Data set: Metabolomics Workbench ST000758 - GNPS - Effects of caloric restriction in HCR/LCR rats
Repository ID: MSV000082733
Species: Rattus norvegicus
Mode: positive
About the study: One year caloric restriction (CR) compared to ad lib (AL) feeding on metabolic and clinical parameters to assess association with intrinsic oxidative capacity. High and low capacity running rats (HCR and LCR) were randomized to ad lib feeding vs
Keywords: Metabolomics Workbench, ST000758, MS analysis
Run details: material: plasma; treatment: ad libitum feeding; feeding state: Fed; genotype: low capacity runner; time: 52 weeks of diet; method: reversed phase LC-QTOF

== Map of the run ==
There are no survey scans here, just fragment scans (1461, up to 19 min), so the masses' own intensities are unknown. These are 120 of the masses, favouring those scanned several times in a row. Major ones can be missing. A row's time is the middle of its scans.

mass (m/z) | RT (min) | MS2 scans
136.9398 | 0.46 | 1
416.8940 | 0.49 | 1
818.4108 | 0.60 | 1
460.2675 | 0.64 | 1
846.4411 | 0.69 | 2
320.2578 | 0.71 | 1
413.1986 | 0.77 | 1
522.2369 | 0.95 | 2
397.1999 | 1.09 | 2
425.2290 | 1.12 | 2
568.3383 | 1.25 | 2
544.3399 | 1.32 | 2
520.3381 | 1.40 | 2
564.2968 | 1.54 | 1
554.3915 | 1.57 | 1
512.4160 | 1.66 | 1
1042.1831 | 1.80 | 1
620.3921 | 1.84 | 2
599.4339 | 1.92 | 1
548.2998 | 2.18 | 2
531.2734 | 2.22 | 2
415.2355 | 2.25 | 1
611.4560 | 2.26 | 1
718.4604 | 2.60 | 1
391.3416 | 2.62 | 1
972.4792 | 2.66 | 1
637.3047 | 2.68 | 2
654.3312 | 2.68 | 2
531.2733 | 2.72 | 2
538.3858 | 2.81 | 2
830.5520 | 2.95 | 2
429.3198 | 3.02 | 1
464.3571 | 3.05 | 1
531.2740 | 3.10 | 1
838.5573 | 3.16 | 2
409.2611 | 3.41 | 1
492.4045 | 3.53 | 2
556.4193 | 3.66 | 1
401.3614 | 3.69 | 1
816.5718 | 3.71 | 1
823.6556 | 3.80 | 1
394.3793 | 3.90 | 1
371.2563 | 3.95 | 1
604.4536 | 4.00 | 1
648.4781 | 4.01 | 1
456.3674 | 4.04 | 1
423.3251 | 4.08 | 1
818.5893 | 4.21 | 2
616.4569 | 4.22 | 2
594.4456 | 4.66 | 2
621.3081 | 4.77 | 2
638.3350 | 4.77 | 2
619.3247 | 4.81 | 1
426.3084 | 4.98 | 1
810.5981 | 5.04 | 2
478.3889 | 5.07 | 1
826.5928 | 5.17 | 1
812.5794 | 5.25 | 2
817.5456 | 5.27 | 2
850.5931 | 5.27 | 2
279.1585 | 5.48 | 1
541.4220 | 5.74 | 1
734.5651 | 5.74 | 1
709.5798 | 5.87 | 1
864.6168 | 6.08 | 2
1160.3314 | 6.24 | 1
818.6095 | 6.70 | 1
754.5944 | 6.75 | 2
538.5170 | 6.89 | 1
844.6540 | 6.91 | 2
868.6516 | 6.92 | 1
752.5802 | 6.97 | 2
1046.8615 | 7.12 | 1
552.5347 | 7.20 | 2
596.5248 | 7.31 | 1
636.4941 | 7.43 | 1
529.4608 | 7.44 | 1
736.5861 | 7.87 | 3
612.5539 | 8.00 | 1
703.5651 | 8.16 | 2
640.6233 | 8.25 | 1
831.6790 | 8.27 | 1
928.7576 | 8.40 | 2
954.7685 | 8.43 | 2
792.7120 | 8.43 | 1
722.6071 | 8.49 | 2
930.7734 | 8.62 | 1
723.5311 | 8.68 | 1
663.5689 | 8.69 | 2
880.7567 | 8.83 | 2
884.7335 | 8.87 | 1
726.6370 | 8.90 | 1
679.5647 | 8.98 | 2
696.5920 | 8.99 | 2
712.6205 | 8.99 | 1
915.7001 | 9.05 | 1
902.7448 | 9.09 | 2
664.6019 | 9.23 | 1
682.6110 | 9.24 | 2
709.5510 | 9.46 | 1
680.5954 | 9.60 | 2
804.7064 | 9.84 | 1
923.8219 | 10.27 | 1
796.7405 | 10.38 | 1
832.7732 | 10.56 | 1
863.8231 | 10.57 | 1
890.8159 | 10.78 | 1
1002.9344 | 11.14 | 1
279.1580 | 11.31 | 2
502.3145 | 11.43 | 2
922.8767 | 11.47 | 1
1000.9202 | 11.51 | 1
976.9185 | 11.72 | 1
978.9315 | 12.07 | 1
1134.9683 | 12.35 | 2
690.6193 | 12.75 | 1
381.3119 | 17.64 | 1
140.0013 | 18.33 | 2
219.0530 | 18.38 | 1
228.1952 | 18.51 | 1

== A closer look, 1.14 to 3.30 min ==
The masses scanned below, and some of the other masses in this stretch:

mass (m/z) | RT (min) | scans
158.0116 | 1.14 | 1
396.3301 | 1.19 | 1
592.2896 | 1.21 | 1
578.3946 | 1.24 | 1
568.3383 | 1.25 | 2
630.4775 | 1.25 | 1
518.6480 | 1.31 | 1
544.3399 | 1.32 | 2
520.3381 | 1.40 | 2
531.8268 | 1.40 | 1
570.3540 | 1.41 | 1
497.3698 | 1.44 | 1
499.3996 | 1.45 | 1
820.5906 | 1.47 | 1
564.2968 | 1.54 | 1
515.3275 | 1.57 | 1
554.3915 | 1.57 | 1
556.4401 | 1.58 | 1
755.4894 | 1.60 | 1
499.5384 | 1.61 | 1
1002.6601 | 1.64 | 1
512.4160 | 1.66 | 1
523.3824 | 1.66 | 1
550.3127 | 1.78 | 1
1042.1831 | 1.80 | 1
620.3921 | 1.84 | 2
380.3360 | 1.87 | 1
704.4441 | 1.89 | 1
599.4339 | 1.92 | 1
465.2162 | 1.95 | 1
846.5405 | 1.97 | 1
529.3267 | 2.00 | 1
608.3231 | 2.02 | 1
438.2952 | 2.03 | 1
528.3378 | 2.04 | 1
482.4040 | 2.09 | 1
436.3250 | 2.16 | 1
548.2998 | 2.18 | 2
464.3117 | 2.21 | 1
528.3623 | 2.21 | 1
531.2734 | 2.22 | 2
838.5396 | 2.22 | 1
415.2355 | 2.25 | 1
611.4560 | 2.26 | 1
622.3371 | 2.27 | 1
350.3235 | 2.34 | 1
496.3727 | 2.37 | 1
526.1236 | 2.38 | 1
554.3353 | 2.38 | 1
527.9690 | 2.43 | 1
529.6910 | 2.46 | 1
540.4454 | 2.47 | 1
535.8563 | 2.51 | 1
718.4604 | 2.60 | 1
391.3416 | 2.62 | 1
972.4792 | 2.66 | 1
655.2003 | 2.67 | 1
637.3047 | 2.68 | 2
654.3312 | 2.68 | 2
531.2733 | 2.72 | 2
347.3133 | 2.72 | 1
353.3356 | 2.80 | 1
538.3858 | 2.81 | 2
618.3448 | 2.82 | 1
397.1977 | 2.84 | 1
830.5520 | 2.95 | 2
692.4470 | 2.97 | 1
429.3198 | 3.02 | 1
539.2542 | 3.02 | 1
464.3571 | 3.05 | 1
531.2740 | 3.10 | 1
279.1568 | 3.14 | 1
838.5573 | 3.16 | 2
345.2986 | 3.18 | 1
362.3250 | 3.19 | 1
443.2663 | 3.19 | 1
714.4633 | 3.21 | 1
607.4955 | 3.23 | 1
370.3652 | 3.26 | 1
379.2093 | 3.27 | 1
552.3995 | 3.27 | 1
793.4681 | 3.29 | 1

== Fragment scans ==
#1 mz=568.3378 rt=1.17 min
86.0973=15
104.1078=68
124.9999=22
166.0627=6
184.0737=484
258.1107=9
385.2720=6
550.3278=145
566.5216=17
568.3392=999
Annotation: Level 3: LPC 22:6 | C30H50NO7P | [M+H]+. The chain is known only by its carbons and double bonds.
Fragment ions:
  104.1078 = C5H14NO+
  124.9999 = C2H6O4P+
  184.0737 = C5H15NO4P+
  550.3278 = C30H49NO6P+ loss of H2O
  568.3392 = precursor

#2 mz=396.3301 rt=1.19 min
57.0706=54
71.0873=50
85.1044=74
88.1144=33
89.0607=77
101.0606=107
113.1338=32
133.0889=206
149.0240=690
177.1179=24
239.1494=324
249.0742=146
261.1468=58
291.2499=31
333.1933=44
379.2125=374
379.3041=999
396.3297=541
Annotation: Losses from the precursor: NH3 to 379.3041. By mass alone: 101.0606 C5H9O2+, 89.0607 C4H9O2+, 57.0706 C4H9+.

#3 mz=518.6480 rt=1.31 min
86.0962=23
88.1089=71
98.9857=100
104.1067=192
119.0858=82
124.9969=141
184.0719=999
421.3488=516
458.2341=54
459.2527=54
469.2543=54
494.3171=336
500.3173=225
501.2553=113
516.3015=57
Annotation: By mass alone: 119.0858 C9H11+, 104.1067 C5H14NO+.

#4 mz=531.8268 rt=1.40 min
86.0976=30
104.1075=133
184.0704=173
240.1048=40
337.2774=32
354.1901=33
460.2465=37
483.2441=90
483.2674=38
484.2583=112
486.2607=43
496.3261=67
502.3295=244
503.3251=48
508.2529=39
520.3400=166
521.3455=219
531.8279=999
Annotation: By mass alone: 104.1075 C5H14NO+, 86.0976 C5H12N+.

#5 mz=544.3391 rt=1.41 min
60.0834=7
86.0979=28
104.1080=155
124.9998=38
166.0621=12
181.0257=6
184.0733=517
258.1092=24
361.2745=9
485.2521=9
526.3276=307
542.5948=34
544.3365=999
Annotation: [M+H]+ of LPC 20:4, C28H50NO7P (rule-based lipid annotation).
Fragment ions:
  104.1080 = C5H14NO+
  124.9998 = C2H6O4P+
  184.0733 = C5H15NO4P+
  258.1092 = C8H21NO6P+
  526.3276 = C28H49NO6P+ loss of H2O
  544.3365 = precursor

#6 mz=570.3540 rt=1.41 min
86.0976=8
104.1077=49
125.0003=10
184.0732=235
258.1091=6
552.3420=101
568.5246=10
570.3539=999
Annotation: Level 3: LPC 22:5 | C30H52NO7P | [M+H]+.
Fragment ions:
  104.1077 = C5H14NO+
  125.0003 = C2H6O4P+
  184.0732 = C5H15NO4P+
  570.3539 = precursor

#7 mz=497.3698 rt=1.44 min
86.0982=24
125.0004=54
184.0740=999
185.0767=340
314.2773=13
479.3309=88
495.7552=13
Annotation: Candidate ion formulas, none certain: C24H54N2O6P+ 0.23.

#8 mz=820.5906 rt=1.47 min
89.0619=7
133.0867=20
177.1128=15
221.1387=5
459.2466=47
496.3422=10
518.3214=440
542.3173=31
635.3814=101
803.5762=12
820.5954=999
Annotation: Best ion formula, uncertain: C47H82NO10+. This spectrum alone may not be enough to confirm it.

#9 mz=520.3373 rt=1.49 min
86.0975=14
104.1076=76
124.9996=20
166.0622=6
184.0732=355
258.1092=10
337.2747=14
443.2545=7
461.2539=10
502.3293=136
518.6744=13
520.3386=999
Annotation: Level 3: LPC 18:2 | C26H50NO7P | [M+H]+. The chain is known only by its carbons and double bonds.
Fragment ions:
  104.1076 = C5H14NO+
  124.9996 = C2H6O4P+
  184.0732 = C5H15NO4P+
  502.3293 = C26H49NO6P+ loss of H2O
  520.3386 = precursor

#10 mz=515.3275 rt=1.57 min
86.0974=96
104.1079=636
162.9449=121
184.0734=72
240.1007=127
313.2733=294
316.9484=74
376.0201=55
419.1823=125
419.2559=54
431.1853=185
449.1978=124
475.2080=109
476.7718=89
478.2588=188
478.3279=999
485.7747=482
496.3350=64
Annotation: By mass alone: 104.1079 C5H14NO+, 86.0974 C5H12N+.

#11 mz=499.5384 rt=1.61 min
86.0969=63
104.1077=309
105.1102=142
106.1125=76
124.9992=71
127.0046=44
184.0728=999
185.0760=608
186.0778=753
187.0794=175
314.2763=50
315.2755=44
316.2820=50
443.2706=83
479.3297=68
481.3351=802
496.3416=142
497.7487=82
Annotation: By mass alone: 104.1077 C5H14NO+, 86.0969 C5H12N+.

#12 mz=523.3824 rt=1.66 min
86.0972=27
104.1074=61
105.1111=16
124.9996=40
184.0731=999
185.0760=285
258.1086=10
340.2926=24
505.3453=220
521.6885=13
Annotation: Tentatively the lipid LPC O-18:2 (C26H52NO6P, [M+NH4]+). (p = 0.53).
Fragment ions:
  104.1074 = C5H14NO+
  184.0731 = C5H15NO4P+

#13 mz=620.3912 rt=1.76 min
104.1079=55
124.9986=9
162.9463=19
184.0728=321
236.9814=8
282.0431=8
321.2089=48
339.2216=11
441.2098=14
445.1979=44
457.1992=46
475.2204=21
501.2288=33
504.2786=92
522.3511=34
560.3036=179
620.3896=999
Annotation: Best ion formula, uncertain: C31H59NO9P+. (p = 0.89). Class: Glycerophospholipids.
Fragment ions:
  104.1079 = C5H14NO+
  184.0728 = C5H15NO4P+
  522.3511 = C30H51O5P+•
  620.3896 = precursor

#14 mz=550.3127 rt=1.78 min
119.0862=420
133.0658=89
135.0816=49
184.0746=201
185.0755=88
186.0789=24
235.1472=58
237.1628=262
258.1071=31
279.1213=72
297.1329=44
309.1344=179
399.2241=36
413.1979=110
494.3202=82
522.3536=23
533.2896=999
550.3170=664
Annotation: Precursor ion composition C23H45ClN7O6+; no structure assigned.
Fragment ions:
  119.0862 = C9H11+
  133.0658 = C9H9O+
  135.0816 = C9H11O+
  235.1472 = C12H24ClO2+
  237.1628 = C12H26ClO2+
  494.3202 = C21H45ClN7O4+ loss of C2O2
  533.2896 = C23H42ClN6O6+ loss of NH3
  550.3170 = precursor

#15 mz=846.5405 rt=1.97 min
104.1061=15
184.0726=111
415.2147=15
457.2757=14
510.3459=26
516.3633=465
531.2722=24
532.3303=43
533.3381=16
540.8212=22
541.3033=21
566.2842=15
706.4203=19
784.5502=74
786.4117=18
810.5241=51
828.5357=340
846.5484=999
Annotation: Losses from the precursor: H2O to 828.5357, 2 H2O to 810.5241.

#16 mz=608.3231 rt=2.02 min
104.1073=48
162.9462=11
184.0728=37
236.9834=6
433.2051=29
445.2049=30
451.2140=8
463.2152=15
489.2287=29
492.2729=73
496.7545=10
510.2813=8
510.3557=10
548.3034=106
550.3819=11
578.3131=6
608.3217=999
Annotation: Losses from the precursor: C2H4O2 to 548.3034. By mass alone: 104.1073 C5H14NO+.

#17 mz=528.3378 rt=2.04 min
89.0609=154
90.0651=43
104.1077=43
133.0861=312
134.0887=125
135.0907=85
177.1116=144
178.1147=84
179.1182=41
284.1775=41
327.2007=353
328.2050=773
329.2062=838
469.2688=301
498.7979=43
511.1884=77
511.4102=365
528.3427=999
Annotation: Losses from the precursor: C3H9N to 469.2688. By mass alone: 104.1077 C5H14NO+, 89.0609 C4H9O2+.

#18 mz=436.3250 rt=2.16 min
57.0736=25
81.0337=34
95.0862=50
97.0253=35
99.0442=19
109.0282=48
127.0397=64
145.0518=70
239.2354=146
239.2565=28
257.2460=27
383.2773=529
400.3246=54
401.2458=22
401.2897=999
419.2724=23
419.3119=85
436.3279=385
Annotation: Losses from the precursor: H2O + NH3 to 401.2897. By mass alone: 127.0397 C6H7O3+.

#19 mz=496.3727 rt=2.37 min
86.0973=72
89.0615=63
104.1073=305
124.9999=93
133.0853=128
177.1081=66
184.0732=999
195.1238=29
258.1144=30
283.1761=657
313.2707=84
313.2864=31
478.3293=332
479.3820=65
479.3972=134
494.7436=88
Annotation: Best ion formula, uncertain: C25H55NO6P+. (p = 0.59). Class: Glycerophospholipids.
Fragment ions:
  86.0973 = C5H12N+
  104.1073 = C5H14NO+
  124.9999 = C2H6O4P+
  184.0732 = C5H15NO4P+

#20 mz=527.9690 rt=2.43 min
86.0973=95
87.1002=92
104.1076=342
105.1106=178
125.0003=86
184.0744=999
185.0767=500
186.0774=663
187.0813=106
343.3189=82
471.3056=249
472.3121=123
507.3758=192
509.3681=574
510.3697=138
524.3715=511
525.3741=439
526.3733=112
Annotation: By mass alone: 104.1076 C5H14NO+, 86.0973 C5H12N+.

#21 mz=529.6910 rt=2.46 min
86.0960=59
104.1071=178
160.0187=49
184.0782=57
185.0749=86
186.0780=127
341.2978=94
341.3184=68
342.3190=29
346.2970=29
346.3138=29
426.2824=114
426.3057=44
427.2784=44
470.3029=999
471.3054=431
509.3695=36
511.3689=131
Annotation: By mass alone: 104.1071 C5H14NO+, 86.0960 C5H12N+.

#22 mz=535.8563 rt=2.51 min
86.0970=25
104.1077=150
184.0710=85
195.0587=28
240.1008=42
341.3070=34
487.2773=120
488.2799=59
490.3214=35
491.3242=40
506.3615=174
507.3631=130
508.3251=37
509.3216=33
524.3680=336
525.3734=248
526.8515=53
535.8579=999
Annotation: By mass alone: 104.1077 C5H14NO+, 86.0970 C5H12N+.

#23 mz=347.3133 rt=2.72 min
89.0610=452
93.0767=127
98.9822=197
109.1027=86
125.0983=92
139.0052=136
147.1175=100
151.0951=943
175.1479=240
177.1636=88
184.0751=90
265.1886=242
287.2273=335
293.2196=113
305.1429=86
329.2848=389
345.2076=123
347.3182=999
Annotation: Best ion formula, uncertain: C20H43O4+. This scan alone may not settle the call.

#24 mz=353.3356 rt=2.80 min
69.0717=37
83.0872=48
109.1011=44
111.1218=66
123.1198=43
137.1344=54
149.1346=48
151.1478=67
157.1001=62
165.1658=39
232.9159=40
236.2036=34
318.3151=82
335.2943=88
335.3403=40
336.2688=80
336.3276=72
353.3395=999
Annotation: By mass alone: 151.1478 C11H19+, 109.1011 C8H13+.

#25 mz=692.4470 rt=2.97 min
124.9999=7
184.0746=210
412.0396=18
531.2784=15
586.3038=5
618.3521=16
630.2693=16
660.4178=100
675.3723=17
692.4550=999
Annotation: Best ion formula, uncertain: C35H67NO10P+. (p = 0.74). Class: Glycerophospholipids.
Fragment ions:
  184.0746 = C5H15NO4P+
  692.4550 = precursor

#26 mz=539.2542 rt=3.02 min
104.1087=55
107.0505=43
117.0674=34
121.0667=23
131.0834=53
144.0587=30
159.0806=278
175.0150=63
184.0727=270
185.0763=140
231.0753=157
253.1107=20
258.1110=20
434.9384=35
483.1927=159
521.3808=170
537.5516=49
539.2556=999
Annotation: Losses from the precursor: C4H8 to 483.1927.

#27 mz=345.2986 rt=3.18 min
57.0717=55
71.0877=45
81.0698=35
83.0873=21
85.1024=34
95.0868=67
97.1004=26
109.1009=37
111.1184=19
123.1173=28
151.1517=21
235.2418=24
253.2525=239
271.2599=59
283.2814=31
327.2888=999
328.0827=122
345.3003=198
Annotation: Tentatively the lipid MG 17:0 (C20H40O4, [M+H]+). (p = 0.62).
Fragment ions:
  95.0868 = C7H11+
  253.2525 = C17H33O+ loss of C3H8O3
  327.2888 = C20H39O3+ loss of H2O
  345.3003 = precursor

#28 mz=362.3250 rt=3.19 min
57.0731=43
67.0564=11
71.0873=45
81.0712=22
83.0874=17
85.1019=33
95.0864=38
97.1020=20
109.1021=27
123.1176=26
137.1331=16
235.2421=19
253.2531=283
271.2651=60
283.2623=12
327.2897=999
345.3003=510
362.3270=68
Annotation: Appears at about the same time as scan 27, and the two masses fit one molecule, C20H40O4, as [M+H]+ there and [M+NH4]+ here. That would make the ion C20H44NO4+.
Fragment ions:
  253.2531 = C17H33O+
  271.2651 = C17H35O2+ loss of C3H9NO2
  327.2897 = C20H39O3+ loss of H2O + NH3
  345.3003 = C20H41O4+ loss of NH3
  362.3270 = precursor

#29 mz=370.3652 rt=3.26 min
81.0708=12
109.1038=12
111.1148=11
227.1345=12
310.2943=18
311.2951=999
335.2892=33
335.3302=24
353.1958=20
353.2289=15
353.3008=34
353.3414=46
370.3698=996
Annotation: The ion is C23H48NO2+. (p = 1.00).
Fragment ions:
  311.2951 = C20H39O2+ loss of C3H9N
  353.3414 = C23H45O2+ loss of NH3
  370.3698 = precursor

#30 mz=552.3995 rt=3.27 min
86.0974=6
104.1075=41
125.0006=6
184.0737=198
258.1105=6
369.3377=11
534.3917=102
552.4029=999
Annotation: Fragments are those of a lysophosphatidylcholine. Mass fits LPC 20:0, C28H58NO7P, as [M+H]+.
Fragment ions:
  104.1075 = C5H14NO+
  184.0737 = C5H15NO4P+
  369.3377 = C23H45O3+ loss of C5H14NO4P
  534.3917 = C28H57NO6P+ loss of H2O
  552.4029 = precursor

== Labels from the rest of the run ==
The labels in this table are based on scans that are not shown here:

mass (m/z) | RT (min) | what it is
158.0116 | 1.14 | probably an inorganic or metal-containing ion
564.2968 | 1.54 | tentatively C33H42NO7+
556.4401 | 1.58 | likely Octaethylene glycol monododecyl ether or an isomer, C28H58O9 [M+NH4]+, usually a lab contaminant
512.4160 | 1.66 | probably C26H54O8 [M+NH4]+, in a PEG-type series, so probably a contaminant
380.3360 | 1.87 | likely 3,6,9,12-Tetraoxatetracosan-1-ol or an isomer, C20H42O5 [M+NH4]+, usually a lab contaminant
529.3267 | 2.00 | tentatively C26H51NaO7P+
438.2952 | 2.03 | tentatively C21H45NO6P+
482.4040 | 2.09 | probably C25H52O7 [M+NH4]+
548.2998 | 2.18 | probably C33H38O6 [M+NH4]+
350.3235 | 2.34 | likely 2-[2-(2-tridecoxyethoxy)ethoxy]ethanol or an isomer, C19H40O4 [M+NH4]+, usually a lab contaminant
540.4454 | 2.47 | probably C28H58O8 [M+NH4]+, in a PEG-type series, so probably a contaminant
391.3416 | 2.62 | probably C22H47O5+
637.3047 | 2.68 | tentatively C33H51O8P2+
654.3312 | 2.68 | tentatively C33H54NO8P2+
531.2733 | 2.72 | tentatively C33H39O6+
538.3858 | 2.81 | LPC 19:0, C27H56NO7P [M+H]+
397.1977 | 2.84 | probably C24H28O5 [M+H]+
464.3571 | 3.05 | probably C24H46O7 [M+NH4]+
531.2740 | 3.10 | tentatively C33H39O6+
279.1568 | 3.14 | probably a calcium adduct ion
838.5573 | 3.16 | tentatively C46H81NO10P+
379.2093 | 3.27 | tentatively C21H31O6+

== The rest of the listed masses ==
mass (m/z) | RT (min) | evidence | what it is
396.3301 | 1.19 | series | probably a PEG-type polymer or detergent, in a series with steps of C2H4O
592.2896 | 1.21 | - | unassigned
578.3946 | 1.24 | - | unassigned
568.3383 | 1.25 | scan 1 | LPC 22:6, C30H50NO7P [M+H]+
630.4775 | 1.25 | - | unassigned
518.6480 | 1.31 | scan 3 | unassigned
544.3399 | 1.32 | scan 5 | LPC 20:4, C28H50NO7P [M+H]+
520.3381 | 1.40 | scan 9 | LPC 18:2, C26H50NO7P [M+H]+
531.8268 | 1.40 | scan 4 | unassigned
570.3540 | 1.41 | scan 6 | LPC 22:5, C30H52NO7P [M+H]+
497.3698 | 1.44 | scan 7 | unassigned
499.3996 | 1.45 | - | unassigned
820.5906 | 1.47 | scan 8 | tentatively C47H82NO10+
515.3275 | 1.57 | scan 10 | unassigned
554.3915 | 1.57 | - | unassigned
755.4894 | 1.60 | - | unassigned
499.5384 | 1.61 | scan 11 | unassigned
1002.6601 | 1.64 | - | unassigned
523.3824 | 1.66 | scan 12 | tentatively LPC O-18:2, C26H52NO6P [M+NH4]+
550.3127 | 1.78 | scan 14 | C23H45ClN7O6+
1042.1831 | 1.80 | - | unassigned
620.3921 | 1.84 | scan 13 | tentatively C31H59NO9P+
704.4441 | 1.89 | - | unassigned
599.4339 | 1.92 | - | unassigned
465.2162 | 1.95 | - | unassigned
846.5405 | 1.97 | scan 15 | unassigned
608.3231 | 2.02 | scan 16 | unassigned
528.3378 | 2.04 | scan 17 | unassigned
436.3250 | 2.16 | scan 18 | unassigned
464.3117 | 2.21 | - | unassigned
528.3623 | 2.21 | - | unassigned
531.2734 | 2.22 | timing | probably [M+H]+ of the molecule that gives 548.2998 (C33H38O6)
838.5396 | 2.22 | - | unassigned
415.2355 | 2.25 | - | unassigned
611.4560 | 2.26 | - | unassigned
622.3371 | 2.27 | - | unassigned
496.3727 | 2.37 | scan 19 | tentatively C25H55NO6P+
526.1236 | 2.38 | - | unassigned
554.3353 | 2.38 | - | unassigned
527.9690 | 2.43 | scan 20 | unassigned
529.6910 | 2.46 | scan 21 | unassigned
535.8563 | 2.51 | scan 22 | unassigned
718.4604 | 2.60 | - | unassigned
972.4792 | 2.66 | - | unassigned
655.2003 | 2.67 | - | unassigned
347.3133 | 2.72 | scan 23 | tentatively C20H43O4+
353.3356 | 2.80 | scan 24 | unassigned
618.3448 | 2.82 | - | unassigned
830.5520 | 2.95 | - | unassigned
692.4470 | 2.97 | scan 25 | tentatively C35H67NO10P+
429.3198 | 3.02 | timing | probably [M+H-H2O]+ of the molecule that gives 464.3571 (C24H46O7)
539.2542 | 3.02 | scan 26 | unassigned
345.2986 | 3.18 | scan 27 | tentatively MG 17:0, C20H40O4 [M+H]+
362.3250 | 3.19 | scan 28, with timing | probably [M+NH4]+ of the molecule that gives 345.2986 (tentatively MG 17:0)
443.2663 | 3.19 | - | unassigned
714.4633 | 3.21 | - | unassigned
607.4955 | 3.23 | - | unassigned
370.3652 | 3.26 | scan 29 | C23H48NO2+
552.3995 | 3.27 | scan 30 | LPC 20:0, C28H58NO7P [M+H]+
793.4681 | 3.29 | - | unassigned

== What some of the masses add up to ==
- At 2.18 min, 2 masses probably come from one molecule, C33H38O6: 548.2998 [M+NH4]+ and 531.2734 [M+H]+.
- At 3.05 min, 2 masses probably come from one molecule, C24H46O7: 464.3571 [M+NH4]+ and 429.3198 [M+H-H2O]+.
- At 3.18 min, 2 masses probably come from one molecule, tentatively MG 17:0 (C20H40O4): 345.2986 [M+H]+ and 362.3250 [M+NH4]+.